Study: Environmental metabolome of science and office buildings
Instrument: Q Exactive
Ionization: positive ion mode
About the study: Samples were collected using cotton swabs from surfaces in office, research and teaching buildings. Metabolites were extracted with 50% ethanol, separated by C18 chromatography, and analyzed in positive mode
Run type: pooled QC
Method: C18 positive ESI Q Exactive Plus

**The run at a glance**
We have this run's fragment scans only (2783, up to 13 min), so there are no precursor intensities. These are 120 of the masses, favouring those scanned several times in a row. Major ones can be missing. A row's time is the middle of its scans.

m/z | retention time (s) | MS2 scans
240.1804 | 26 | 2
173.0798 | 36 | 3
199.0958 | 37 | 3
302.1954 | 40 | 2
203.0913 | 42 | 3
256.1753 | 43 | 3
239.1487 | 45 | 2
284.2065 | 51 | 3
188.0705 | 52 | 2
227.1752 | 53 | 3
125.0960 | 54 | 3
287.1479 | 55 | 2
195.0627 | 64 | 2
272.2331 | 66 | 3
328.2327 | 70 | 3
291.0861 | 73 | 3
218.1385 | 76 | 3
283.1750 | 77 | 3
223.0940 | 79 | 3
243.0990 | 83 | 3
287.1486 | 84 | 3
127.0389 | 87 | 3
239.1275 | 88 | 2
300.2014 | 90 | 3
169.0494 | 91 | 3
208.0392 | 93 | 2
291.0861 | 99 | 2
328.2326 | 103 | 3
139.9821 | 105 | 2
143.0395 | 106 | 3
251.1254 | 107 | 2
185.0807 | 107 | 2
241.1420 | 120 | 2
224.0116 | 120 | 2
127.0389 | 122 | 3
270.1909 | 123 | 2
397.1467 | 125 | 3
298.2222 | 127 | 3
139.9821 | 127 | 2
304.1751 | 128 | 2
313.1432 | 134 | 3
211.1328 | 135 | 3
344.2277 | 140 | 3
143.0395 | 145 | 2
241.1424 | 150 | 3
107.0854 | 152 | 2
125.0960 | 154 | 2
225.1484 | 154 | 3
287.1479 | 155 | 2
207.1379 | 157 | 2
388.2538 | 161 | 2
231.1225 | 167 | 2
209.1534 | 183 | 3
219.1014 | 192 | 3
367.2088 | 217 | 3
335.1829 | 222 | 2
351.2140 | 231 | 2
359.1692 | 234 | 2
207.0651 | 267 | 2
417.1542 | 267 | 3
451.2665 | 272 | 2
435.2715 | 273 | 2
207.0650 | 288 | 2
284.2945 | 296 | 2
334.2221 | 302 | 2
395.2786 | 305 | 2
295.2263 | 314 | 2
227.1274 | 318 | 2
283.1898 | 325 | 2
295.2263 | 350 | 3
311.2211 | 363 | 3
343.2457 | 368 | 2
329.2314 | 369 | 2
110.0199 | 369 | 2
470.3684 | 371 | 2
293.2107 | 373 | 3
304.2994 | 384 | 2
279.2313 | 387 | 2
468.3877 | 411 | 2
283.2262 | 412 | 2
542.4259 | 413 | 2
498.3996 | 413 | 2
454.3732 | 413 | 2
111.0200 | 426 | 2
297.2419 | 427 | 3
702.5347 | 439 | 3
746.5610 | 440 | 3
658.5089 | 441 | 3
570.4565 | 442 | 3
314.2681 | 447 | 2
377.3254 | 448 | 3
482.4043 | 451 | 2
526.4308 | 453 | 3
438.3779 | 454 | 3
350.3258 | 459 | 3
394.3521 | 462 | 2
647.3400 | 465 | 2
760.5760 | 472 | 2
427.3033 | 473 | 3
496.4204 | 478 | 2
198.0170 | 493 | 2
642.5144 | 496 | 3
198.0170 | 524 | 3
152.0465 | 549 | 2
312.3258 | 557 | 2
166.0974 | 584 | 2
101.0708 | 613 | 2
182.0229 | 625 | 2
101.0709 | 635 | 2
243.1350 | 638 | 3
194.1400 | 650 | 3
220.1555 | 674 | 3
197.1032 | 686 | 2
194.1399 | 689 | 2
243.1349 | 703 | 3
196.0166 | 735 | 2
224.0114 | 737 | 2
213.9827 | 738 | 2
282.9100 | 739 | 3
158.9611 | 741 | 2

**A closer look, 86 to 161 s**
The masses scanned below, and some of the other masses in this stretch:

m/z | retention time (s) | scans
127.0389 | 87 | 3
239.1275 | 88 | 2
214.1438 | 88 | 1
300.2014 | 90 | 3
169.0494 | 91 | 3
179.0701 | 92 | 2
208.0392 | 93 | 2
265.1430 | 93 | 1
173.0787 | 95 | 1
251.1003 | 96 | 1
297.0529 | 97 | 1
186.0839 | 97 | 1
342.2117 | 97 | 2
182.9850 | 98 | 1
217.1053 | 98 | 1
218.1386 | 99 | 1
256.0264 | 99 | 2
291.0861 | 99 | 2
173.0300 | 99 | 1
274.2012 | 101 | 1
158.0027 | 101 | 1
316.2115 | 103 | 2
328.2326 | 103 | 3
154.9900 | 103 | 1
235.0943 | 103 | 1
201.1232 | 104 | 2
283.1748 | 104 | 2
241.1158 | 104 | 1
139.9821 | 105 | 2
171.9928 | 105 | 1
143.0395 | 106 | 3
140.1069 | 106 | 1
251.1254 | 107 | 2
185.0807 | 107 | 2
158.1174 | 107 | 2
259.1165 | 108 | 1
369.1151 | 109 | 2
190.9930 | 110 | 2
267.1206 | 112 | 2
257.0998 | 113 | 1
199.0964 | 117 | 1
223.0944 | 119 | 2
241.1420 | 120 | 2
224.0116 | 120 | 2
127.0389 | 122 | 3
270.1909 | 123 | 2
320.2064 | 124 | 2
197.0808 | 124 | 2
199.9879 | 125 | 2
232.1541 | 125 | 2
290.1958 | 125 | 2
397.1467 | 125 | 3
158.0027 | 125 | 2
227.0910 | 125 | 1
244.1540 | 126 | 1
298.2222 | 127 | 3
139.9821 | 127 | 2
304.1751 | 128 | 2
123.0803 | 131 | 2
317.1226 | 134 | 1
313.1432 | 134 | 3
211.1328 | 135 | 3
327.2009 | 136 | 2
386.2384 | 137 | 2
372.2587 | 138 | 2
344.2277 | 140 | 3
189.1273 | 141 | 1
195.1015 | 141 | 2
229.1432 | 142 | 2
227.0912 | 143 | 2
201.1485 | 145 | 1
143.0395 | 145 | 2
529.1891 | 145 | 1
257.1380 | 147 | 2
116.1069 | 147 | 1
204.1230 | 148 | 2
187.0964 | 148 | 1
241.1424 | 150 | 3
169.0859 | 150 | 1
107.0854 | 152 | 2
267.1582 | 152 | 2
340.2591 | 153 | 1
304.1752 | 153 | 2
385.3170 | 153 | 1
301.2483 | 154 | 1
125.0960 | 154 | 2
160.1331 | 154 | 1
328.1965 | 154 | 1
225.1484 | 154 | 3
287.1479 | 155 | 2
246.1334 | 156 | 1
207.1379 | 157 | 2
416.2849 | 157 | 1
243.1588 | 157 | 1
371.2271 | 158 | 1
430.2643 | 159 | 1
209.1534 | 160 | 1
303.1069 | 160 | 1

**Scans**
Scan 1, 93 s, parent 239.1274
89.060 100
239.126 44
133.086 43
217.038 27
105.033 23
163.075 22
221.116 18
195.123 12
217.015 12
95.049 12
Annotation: C13H19O4+; most likely C13H18O4 as [M+H]+. No structure assigned.
Peaks:
239.126 precursor
163.075 C10H11O2+ (loss of C3H8O2)
133.086 C6H13O3+
105.033 C7H5O+
95.049 C6H7O+
89.060 C4H9O2+

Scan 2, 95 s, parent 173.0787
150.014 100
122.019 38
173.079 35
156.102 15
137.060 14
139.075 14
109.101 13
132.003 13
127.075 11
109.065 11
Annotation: Tentative composition C6H14NaO4+. Some main peaks are unassigned, so the spectrum may be mixed.

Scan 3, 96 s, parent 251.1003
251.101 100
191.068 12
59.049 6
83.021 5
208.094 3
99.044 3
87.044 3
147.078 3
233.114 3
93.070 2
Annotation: Tentative composition C10H16N2NaO4+.
Peaks:
251.101 precursor
208.094 C9H15NNaO3+ (loss of HNCO)
191.068 C9H12NaO3+ (loss of CH4N2O)
147.078 C8H12NaO+
99.044 C5H7O2+
93.070 C7H9+
87.044 C4H7O2+
59.049 C3H7O+

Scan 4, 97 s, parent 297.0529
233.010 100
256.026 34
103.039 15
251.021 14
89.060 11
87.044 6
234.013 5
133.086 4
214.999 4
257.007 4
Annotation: By mass alone: 103.039 C4H7O3+, 89.060 C4H9O2+, 87.044 C4H7O2+. No confident formula. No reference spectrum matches.

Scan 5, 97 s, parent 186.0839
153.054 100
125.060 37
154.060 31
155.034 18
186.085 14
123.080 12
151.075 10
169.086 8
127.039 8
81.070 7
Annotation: [M+H]+ of C9H12O4; probably 3,4,5-Trimethoxyphenol, COc1cc(O)cc(OC)c1OC or a near isomer. Likely class: Phenols. What was isolated is the M+1 isotope of that ion.

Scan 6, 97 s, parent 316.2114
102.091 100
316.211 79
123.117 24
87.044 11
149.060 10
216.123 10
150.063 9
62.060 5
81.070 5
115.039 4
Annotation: C16H30NO5+; most likely C16H29NO5 as [M+H]+. No structure assigned.
Peaks:
316.211 precursor
216.123 C10H18NO4+
149.060 C9H9O2+
123.117 C9H15+
115.039 C5H7O3+
102.091 C5H12NO+
87.044 C4H7O2+
81.070 C6H9+
62.060 C2H8NO+
Possible structures for C16H29NO5 [M+H]+ (probability):
0.11 COC(=O)CCC(=O)OCCN1C(C)(C)CC(O)CC1(C)C
0.03 CC1(C)CC(OC(=O)CCCC(=O)O)CC(C)(C)N1CCO (in silico)
0.03 COC(=O)CCC(=O)OC1CC(C)(C)N(CCO)C(C)(C)C1 (in silico)
0.83 something else

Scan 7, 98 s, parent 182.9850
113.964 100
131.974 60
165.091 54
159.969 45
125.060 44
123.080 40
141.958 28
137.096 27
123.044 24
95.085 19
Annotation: Probably not a sample metabolite as such: iron adduct ion, FeC5H7N2O2+.

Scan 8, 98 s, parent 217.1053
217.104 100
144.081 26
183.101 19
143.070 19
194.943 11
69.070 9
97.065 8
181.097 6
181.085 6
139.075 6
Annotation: Neutral losses: 2 H2O to 181.085. By mass alone: 143.070 C7H11O3+, 97.065 C6H9O+, 69.070 C5H9+. No confident formula. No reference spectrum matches.

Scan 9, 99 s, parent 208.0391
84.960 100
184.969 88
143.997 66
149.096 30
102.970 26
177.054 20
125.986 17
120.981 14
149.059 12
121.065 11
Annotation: No confident formula. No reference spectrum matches.

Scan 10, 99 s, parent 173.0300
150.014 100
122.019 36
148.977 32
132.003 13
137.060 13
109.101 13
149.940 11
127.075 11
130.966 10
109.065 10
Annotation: No confident formula. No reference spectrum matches.

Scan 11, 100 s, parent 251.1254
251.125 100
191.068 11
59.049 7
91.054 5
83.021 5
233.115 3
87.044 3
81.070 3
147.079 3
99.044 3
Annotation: C12H20NaO4+; most likely C12H20O4 as [M+Na]+. No structure assigned.
Peaks:
251.125 precursor
233.115 C12H18NaO3+ (loss of H2O)
191.068 C9H12NaO3+ (loss of C3H8O)
147.079 C8H12NaO+
99.044 C5H7O2+
91.054 C7H7+
87.044 C4H7O2+
81.070 C6H9+
59.049 C3H7O+

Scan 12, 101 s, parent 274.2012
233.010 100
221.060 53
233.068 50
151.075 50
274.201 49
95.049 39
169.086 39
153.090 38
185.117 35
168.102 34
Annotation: Ion formula C14H28NO4+; adduct and structure open. A better scan would help confirm this. Some main peaks are unassigned, so the spectrum may be mixed.

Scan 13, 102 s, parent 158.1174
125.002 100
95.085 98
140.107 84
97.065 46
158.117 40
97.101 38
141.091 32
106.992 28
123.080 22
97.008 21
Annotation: Ion formula C8H16NO2+; adduct and structure open.
Peaks:
158.117 precursor
141.091 C8H13O2+ (loss of NH3)
140.107 C8H14NO+ (loss of H2O)
123.080 C8H11O+ (loss of H2O + NH3)
97.101 C7H13+ (loss of CH3NO2)
97.065 C6H9O+ (loss of C2H7NO)
95.085 C7H11+ (loss of CH5NO2)

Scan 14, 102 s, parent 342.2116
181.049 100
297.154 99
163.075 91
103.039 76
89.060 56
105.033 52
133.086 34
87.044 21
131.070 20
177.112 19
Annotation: C14H32NO8+; most likely C14H28O8 as [M+NH4]+. No structure assigned.
Peaks:
297.154 C12H25O8+ (loss of C2H7N)
181.049 C9H9O4+
177.112 C8H17O4+
163.075 C10H11O2+
133.086 C6H13O3+
131.070 C6H11O3+
105.033 C7H5O+
103.039 C4H7O3+
89.060 C4H9O2+
87.044 C4H7O2+
Possible structures for C14H28O8 [M+NH4]+ (probability):
0.12 CCOC(=O)COCCOCCOCCOCCOCCO
0.88 something else

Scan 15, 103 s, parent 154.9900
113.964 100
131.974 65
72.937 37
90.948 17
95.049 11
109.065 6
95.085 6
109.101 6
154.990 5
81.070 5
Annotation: Likely inorganic or metal-containing ion.

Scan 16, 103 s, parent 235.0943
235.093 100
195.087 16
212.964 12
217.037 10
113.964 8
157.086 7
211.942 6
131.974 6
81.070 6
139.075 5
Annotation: C11H16NaO4+; most likely C11H16O4 as [M+Na]+. No structure assigned. A better scan would help confirm this.
Peaks:
235.093 precursor
157.086 C8H13O3+ (loss of C3H3NaO)
139.075 C8H11O2+ (loss of C3H5NaO2)
81.070 C6H9+

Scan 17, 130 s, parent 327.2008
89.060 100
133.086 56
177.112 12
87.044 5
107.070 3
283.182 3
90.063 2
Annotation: Best structure, with high confidence: heptaethylene glycol, OCCOCCOCCOCCOCCOCCOCCO (C14H30O8, [M+H]+). Likely class: Organooxygen compounds.
Peaks:
177.112 C8H17O4+
133.086 C6H13O3+
89.060 C4H9O2+
87.044 C4H7O2+
Possible structures for C14H30O8 [M+H]+ (probability):
0.97 heptaethylene glycol, OCCOCCOCCOCCOCCOCCOCCO
0.03 something else

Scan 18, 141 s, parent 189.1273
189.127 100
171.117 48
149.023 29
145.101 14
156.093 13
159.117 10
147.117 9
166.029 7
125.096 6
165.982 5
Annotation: Ion formula C13H17O+; adduct and structure open.
Peaks:
189.127 precursor
171.117 C13H15+ (loss of H2O)
159.117 C12H15+ (loss of CH2O)
156.093 C12H12+•
147.117 C11H15+ (loss of C2H2O)
145.101 C11H13+ (loss of C2H4O)
125.096 C8H13O+ (loss of C5H4)

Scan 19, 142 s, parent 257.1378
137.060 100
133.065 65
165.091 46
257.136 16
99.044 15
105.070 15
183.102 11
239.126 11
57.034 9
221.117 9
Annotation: Ion formula C13H21O5+; adduct and structure open.
Peaks:
257.136 precursor
221.117 C13H17O3+ (loss of 2 H2O)
183.102 C10H15O3+ (loss of C3H6O2)
165.091 C10H13O2+ (loss of C3H8O3)
137.060 C8H9O2+
133.065 C9H9O+
105.070 C8H9+
99.044 C5H7O2+
57.034 C3H5O+

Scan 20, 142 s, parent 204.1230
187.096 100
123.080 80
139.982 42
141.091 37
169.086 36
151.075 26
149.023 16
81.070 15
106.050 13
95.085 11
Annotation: C9H18NO4+; most likely C9H14O4 as [M+NH4]+. No structure assigned.
Peaks:
187.096 C9H15O4+ (loss of NH3)
169.086 C9H13O3+ (loss of H2O + NH3)
151.075 C9H11O2+ (loss of 2 H2O + NH3)
141.091 C8H13O2+ (loss of CH5NO2)
123.080 C8H11O+
95.085 C7H11+
81.070 C6H9+

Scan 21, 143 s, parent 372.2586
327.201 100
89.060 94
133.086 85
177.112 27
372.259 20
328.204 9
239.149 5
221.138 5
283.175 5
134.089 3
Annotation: C16H38NO8+; most likely C16H34O8 as [M+NH4]+. No structure assigned. Likely class: Organooxygen compounds.
Peaks:
372.259 precursor
327.201 C14H31O8+ (loss of C2H7N)
283.175 C12H27O7+ (loss of C4H11NO)
239.149 C10H23O6+
177.112 C8H17O4+
133.086 C6H13O3+
89.060 C4H9O2+
Possible structures for C16H34O8 [M+NH4]+ (probability):
0.20 CCOCCOCCOCCOCCOCCOCCOCCO
0.80 something else

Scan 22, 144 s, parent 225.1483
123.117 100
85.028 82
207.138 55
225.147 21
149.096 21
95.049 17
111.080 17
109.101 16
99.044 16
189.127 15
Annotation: Ion formula C13H21O3+; adduct and structure open.
Peaks:
225.147 precursor
207.138 C13H19O2+ (loss of H2O)
189.127 C13H17O+ (loss of 2 H2O)
149.096 C10H13O+ (loss of C3H8O2)
123.117 C9H15+
111.080 C7H11O+
109.101 C8H13+
99.044 C5H7O2+
95.049 C6H7O+
85.028 C4H5O2+

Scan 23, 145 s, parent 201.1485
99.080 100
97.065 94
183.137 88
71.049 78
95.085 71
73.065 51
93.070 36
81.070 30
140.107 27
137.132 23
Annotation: Ion formula C11H21O3+; adduct and structure open.
Peaks:
183.137 C11H19O2+ (loss of H2O)
137.132 C10H17+ (loss of CH2O2 + H2O)
99.080 C6H11O+
97.065 C6H9O+
95.085 C7H11+
93.070 C7H9+
81.070 C6H9+
73.065 C4H9O+
71.049 C4H7O+

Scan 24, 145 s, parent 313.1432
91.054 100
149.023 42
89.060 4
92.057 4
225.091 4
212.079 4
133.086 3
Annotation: [M+H]+ of C19H20O4: Benzyl butyl phthalate, CCCCOC(=O)c1ccccc1C(=O)OCc1ccccc1, or an isomer much like it. Likely class: Benzene and substituted derivatives.
Peaks:
149.023 C8H5O3+
91.054 C7H7+
Possible structures for C19H20O4 [M+H]+ (probability):
0.46 Benzyl butyl phthalate, CCCCOC(=O)c1ccccc1C(=O)OCc1ccccc1
0.54 something else

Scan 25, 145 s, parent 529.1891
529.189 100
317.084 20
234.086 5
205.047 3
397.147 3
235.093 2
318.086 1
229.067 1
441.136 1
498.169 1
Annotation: C22H34NaO13+; most likely C22H34O13 as [M+Na]+. No structure assigned.
Peaks:
529.189 precursor
397.147 C17H26NaO9+
317.084 C11H18NaO9+
235.093 C11H16NaO4+
234.086 C11H15NaO4+•
229.067 C8H14NaO6+
205.047 C9H10NaO4+

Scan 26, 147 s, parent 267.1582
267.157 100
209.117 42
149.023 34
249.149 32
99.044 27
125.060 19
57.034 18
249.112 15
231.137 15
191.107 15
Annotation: Tentative composition C15H23O4+.
Peaks:
267.157 precursor
249.149 C15H21O3+ (loss of H2O)
231.137 C15H19O2+ (loss of 2 H2O)
209.117 C12H17O3+ (loss of C3H6O)
191.107 C12H15O2+ (loss of C3H8O2)
125.060 C7H9O2+
99.044 C5H7O2+
57.034 C3H5O+

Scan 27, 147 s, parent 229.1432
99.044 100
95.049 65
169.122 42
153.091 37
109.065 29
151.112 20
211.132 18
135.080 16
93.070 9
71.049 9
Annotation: C12H21O4+; most likely C12H20O4 as [M+H]+. No structure assigned.
Peaks:
211.132 C12H19O3+ (loss of H2O)
169.122 C10H17O2+ (loss of C2H4O2)
153.091 C9H13O2+ (loss of C3H8O2)
151.112 C10H15O+ (loss of C2H6O3)
135.080 C9H11O+
109.065 C7H9O+
99.044 C5H7O2+
95.049 C6H7O+
93.070 C7H9+
71.049 C4H7O+

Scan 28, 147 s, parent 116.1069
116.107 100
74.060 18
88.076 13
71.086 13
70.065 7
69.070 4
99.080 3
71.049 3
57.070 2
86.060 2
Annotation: Ion formula C6H14NO+; adduct and structure open. Likely class: Fatty Acyls.
Peaks:
116.107 precursor
99.080 C6H11O+ (loss of NH3)
88.076 C4H10NO+ (loss of C2H4)
86.060 C4H8NO+ (loss of C2H6)
74.060 C3H8NO+ (loss of C3H6)
71.086 C5H11+ (loss of CH3NO)
71.049 C4H7O+ (loss of C2H7N)
70.065 C4H8N+ (loss of C2H6O)
69.070 C5H9+ (loss of CH5NO)
57.070 C4H9+ (loss of C2H5NO)

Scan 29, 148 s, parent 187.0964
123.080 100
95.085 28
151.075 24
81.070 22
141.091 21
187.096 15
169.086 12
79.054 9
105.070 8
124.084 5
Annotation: Appears at about the same time as scan 20, and together they fit one molecule, C9H14O4, as [M+NH4]+ there and [M+H]+ here. The ion is then C9H15O4+.
Peaks:
187.096 precursor
169.086 C9H13O3+ (loss of H2O)
151.075 C9H11O2+ (loss of 2 H2O)
141.091 C8H13O2+ (loss of CH2O2)
123.080 C8H11O+ (loss of CH2O2 + H2O)
105.070 C8H9+
95.085 C7H11+ (loss of C2H4O4)
81.070 C6H9+
79.054 C6H7+

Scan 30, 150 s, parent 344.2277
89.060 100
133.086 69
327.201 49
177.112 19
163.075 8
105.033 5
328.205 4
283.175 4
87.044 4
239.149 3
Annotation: This mass peaks at the same time as that of scan 17, and the two masses fit one molecule, C14H30O8, as [M+H]+ there and [M+NH4]+ here. Best structure, with high confidence: heptaethylene glycol, OCCOCCOCCOCCOCCOCCOCCO (C14H30O8, [M+NH4]+). Likely class: Organooxygen compounds.
Peaks:
327.201 C14H31O8+ (loss of NH3)
177.112 C8H17O4+
163.075 C10H11O2+
133.086 C6H13O3+
105.033 C7H5O+
89.060 C4H9O2+
Possible structures for C14H30O8 [M+NH4]+ (probability):
0.95 heptaethylene glycol, OCCOCCOCCOCCOCCOCCOCCO
0.05 something else

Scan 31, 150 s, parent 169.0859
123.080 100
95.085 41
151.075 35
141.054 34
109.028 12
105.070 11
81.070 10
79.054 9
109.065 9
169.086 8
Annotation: Appears at about the same time as scan 20, and the two masses fit one molecule, C9H14O4, as [M+NH4]+ there and [M+H-H2O]+ here. That would make the ion C9H13O3+.
Peaks:
169.086 precursor
151.075 C9H11O2+ (loss of H2O)
141.054 C7H9O3+ (loss of C2H4)
123.080 C8H11O+ (loss of CH2O2)
109.065 C7H9O+ (loss of C2H4O2)
109.028 C6H5O2+ (loss of C3H8O)
105.070 C8H9+ (loss of CH2O2 + H2O)
95.085 C7H11+ (loss of C2H2O3)
81.070 C6H9+ (loss of C3H4O3)
79.054 C6H7+ (loss of C3H6O3)

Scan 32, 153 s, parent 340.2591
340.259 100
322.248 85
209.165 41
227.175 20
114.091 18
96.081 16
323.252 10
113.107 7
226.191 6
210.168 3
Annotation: Ion formula C18H34N3O3+; adduct and structure open. Likely class: Lactams.
Peaks:
340.259 precursor
322.248 C18H32N3O2+ (loss of H2O)
227.175 C12H23N2O2+
226.191 C12H24N3O+
209.165 C12H21N2O+
114.091 C6H12NO+
113.107 C6H13N2+
96.081 C6H10N+

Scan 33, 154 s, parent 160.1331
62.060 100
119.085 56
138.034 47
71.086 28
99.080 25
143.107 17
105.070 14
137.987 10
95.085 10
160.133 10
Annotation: Ion formula C8H18NO2+; adduct and structure open.
Peaks:
160.133 precursor
143.107 C8H15O2+ (loss of NH3)
99.080 C6H11O+ (loss of C2H7NO)
95.085 C7H11+
71.086 C5H11+ (loss of C3H7NO2)
62.060 C2H8NO+ (loss of C6H10O)

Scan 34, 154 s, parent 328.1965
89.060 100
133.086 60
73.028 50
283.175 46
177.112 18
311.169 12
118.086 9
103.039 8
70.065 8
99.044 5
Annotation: Ion formula C13H30NO8+; adduct and structure open. Likely class: Carboxylic acids and derivatives.
Peaks:
311.169 C13H27O8+ (loss of NH3)
283.175 C12H27O7+ (loss of CH3NO)
177.112 C8H17O4+
133.086 C6H13O3+
103.039 C4H7O3+
99.044 C5H7O2+
89.060 C4H9O2+
73.028 C3H5O2+

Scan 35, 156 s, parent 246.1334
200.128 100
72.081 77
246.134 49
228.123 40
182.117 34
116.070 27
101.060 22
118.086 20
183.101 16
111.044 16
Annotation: C11H20NO5+; most likely C11H19NO5 as [M+H]+. No structure assigned.
Peaks:
246.134 precursor
228.123 C11H18NO4+ (loss of H2O)
200.128 C10H18NO3+ (loss of CH2O2)
183.101 C10H15O3+ (loss of CH5NO2)
182.117 C10H16NO2+ (loss of CH2O2 + H2O)
118.086 C5H12NO2+
116.070 C5H10NO2+
111.044 C6H7O2+
101.060 C5H9O2+
72.081 C4H10N+

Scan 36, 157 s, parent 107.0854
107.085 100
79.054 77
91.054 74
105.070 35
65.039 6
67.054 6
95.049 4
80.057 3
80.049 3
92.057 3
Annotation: Ion formula C8H11+; adduct and structure open. Possibly formed in the source.
Peaks:
107.085 precursor
91.054 C7H7+ (loss of CH4)
79.054 C6H7+ (loss of C2H4)
67.054 C5H7+ (loss of C3H4)
65.039 C5H5+ (loss of C3H6)

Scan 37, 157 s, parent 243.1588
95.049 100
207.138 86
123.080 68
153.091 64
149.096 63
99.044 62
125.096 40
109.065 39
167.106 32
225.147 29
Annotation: C13H23O4+; most likely C13H22O4 as [M+H]+. No structure assigned.
Peaks:
225.147 C13H21O3+ (loss of H2O)
207.138 C13H19O2+ (loss of 2 H2O)
167.106 C10H15O2+ (loss of C3H8O2)
153.091 C9H13O2+ (loss of C4H10O2)
149.096 C10H13O+
125.096 C8H13O+
123.080 C8H11O+
109.065 C7H9O+
99.044 C5H7O2+
95.049 C6H7O+

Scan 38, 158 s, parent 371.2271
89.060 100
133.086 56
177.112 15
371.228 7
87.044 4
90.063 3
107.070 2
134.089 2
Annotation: Best structure, with high confidence: Octaethylene glycol, OCCOCCOCCOCCOCCOCCOCCOCCO (C16H34O9, [M+H]+).
Peaks:
371.228 precursor
177.112 C8H17O4+
133.086 C6H13O3+
89.060 C4H9O2+
87.044 C4H7O2+
Possible structures for C16H34O9 [M+H]+ (probability):
0.92 Octaethylene glycol, OCCOCCOCCOCCOCCOCCOCCOCCO
0.08 something else

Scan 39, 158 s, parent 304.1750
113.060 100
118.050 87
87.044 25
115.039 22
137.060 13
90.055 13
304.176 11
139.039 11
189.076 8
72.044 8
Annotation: Tentative composition C14H26NO6+.
Peaks:
304.176 precursor
189.076 C8H13O5+
139.039 C7H7O3+
137.060 C8H9O2+
115.039 C5H7O3+
113.060 C6H9O2+
87.044 C4H7O2+

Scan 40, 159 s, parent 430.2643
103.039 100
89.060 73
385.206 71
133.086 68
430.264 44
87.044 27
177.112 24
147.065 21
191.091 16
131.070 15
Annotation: C18H40NO10+; most likely C18H36O10 as [M+NH4]+. No structure assigned.
Peaks:
430.264 precursor
385.206 C16H33O10+ (loss of C2H7N)
191.091 C8H15O5+
177.112 C8H17O4+
147.065 C6H11O4+
133.086 C6H13O3+
131.070 C6H11O3+
103.039 C4H7O3+
89.060 C4H9O2+
87.044 C4H7O2+
Possible structures for C18H36O10 [M+NH4]+ (probability):
0.35 CCOC(=O)COCCOCCOCCOCCOCCOCCOCCO
0.13 COC(=O)CCOCCOCCOCCOCCOCCOCCOCCO
0.52 something else

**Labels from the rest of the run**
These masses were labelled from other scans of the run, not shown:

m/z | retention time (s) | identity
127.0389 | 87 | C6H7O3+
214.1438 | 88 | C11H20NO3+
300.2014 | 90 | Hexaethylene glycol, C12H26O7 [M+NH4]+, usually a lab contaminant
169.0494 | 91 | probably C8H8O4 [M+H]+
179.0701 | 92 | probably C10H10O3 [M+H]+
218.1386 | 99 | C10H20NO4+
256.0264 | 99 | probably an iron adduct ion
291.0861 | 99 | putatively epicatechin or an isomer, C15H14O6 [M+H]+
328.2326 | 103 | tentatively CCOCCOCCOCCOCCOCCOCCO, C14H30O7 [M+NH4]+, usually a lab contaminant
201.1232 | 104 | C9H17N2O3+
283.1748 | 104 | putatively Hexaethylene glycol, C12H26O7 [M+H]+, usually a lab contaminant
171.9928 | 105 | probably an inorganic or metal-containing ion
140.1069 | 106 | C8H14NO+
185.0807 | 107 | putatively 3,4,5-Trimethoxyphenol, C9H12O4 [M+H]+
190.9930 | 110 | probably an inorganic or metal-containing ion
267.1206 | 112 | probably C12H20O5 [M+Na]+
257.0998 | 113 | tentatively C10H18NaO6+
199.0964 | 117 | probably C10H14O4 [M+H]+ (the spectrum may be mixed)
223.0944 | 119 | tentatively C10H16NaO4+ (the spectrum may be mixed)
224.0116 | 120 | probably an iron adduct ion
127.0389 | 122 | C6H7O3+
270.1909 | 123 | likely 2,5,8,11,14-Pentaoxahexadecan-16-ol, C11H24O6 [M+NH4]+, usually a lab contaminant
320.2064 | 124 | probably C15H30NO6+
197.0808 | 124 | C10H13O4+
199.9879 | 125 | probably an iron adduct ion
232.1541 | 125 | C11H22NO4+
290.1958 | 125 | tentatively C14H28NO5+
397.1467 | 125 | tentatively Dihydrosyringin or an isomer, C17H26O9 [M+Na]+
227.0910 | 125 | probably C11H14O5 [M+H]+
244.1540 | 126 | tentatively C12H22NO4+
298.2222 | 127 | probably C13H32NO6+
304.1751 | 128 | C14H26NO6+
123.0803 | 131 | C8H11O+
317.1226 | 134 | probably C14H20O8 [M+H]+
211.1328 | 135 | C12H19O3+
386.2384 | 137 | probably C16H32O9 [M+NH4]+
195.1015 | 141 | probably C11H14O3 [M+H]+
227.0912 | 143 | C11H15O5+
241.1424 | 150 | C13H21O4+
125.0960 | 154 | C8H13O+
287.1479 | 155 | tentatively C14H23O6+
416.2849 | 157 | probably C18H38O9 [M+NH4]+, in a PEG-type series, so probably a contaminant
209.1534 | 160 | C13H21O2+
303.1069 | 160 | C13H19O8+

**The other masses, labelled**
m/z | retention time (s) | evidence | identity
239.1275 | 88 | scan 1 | probably C13H18O4 [M+H]+
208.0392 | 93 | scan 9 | not assigned
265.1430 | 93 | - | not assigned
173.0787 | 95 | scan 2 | tentatively C6H14NaO4+ (the spectrum may be mixed)
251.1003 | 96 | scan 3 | tentatively C10H16N2NaO4+
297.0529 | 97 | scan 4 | not assigned
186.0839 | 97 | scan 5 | perhaps an isotope peak of C9H13O4+
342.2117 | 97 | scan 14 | probably C14H28O8 [M+NH4]+
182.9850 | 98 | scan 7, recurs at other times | probably an iron adduct ion (perhaps background, or a peak's tail)
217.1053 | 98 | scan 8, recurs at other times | not assigned (perhaps background, or a peak's tail)
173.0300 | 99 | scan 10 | not assigned
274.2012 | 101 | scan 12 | probably C14H28NO4+ (the spectrum may be mixed)
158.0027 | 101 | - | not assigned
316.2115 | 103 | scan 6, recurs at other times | probably C16H29NO5 [M+H]+ (perhaps background, or a peak's tail)
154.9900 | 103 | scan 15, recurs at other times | probably an inorganic or metal-containing ion (perhaps background, or a peak's tail)
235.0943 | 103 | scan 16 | probably C11H16O4 [M+Na]+
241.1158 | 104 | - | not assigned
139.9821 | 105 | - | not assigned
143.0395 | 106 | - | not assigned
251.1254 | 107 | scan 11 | probably C12H20O4 [M+Na]+
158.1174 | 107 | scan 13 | C8H16NO2+
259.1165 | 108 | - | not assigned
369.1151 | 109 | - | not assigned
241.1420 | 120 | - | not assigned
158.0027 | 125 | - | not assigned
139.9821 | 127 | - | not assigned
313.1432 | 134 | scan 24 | Benzyl butyl phthalate or an isomer, C19H20O4 [M+H]+, usually a lab contaminant
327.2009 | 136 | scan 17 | heptaethylene glycol, C14H30O8 [M+H]+, usually a lab contaminant
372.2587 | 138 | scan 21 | probably C16H34O8 [M+NH4]+, in a PEG-type series, so probably a contaminant
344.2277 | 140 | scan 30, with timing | probably [M+NH4]+ of the molecule that gives 327.2009 (heptaethylene glycol), usually a lab contaminant
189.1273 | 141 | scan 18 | C13H17O+
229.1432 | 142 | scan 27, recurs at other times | probably C12H20O4 [M+H]+ (perhaps background, or a peak's tail)
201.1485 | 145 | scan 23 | C11H21O3+
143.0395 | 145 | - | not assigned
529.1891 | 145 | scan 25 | probably C22H34O13 [M+Na]+
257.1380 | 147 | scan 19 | C13H21O5+
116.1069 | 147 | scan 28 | C6H14NO+
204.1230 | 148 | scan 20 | probably C9H14O4 [M+NH4]+
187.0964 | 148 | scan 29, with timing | probably [M+H]+ of the molecule that gives 204.1230 (C9H14O4)
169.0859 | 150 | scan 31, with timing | probably [M+H-H2O]+ of the molecule that gives 204.1230 (C9H14O4)
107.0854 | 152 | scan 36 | C8H11+
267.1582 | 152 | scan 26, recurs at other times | tentatively C15H23O4+ (perhaps background, or a peak's tail)
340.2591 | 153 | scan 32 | C18H34N3O3+
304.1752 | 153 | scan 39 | tentatively C14H26NO6+
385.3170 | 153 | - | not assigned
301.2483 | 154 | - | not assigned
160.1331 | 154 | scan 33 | C8H18NO2+
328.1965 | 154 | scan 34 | C13H30NO8+, in a PEG-type series, so probably a contaminant
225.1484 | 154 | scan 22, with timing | probably [M+H-H2O]+ of the molecule that gives 243.1588 (C13H22O4)
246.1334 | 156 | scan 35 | probably C11H19NO5 [M+H]+
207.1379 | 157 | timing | probably [M+H-2H2O]+ of the molecule that gives 243.1588 (C13H22O4)
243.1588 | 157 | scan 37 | probably C13H22O4 [M+H]+
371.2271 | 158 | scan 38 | Octaethylene glycol, C16H34O9 [M+H]+, usually a lab contaminant
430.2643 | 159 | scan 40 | probably C18H36O10 [M+NH4]+

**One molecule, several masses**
- At 136 s, 2 masses probably come from one molecule, heptaethylene glycol (C14H30O8), usually a lab contaminant: 327.2009 [M+H]+ and 344.2277 [M+NH4]+.
- At 148 s, 3 masses probably come from one molecule, C9H14O4: 204.1230 [M+NH4]+, 187.0964 [M+H]+ and 169.0859 [M+H-H2O]+.
- At 157 s, 3 masses probably come from one molecule, C13H22O4: 243.1588 [M+H]+, 225.1484 [M+H-H2O]+ and 207.1379 [M+H-2H2O]+.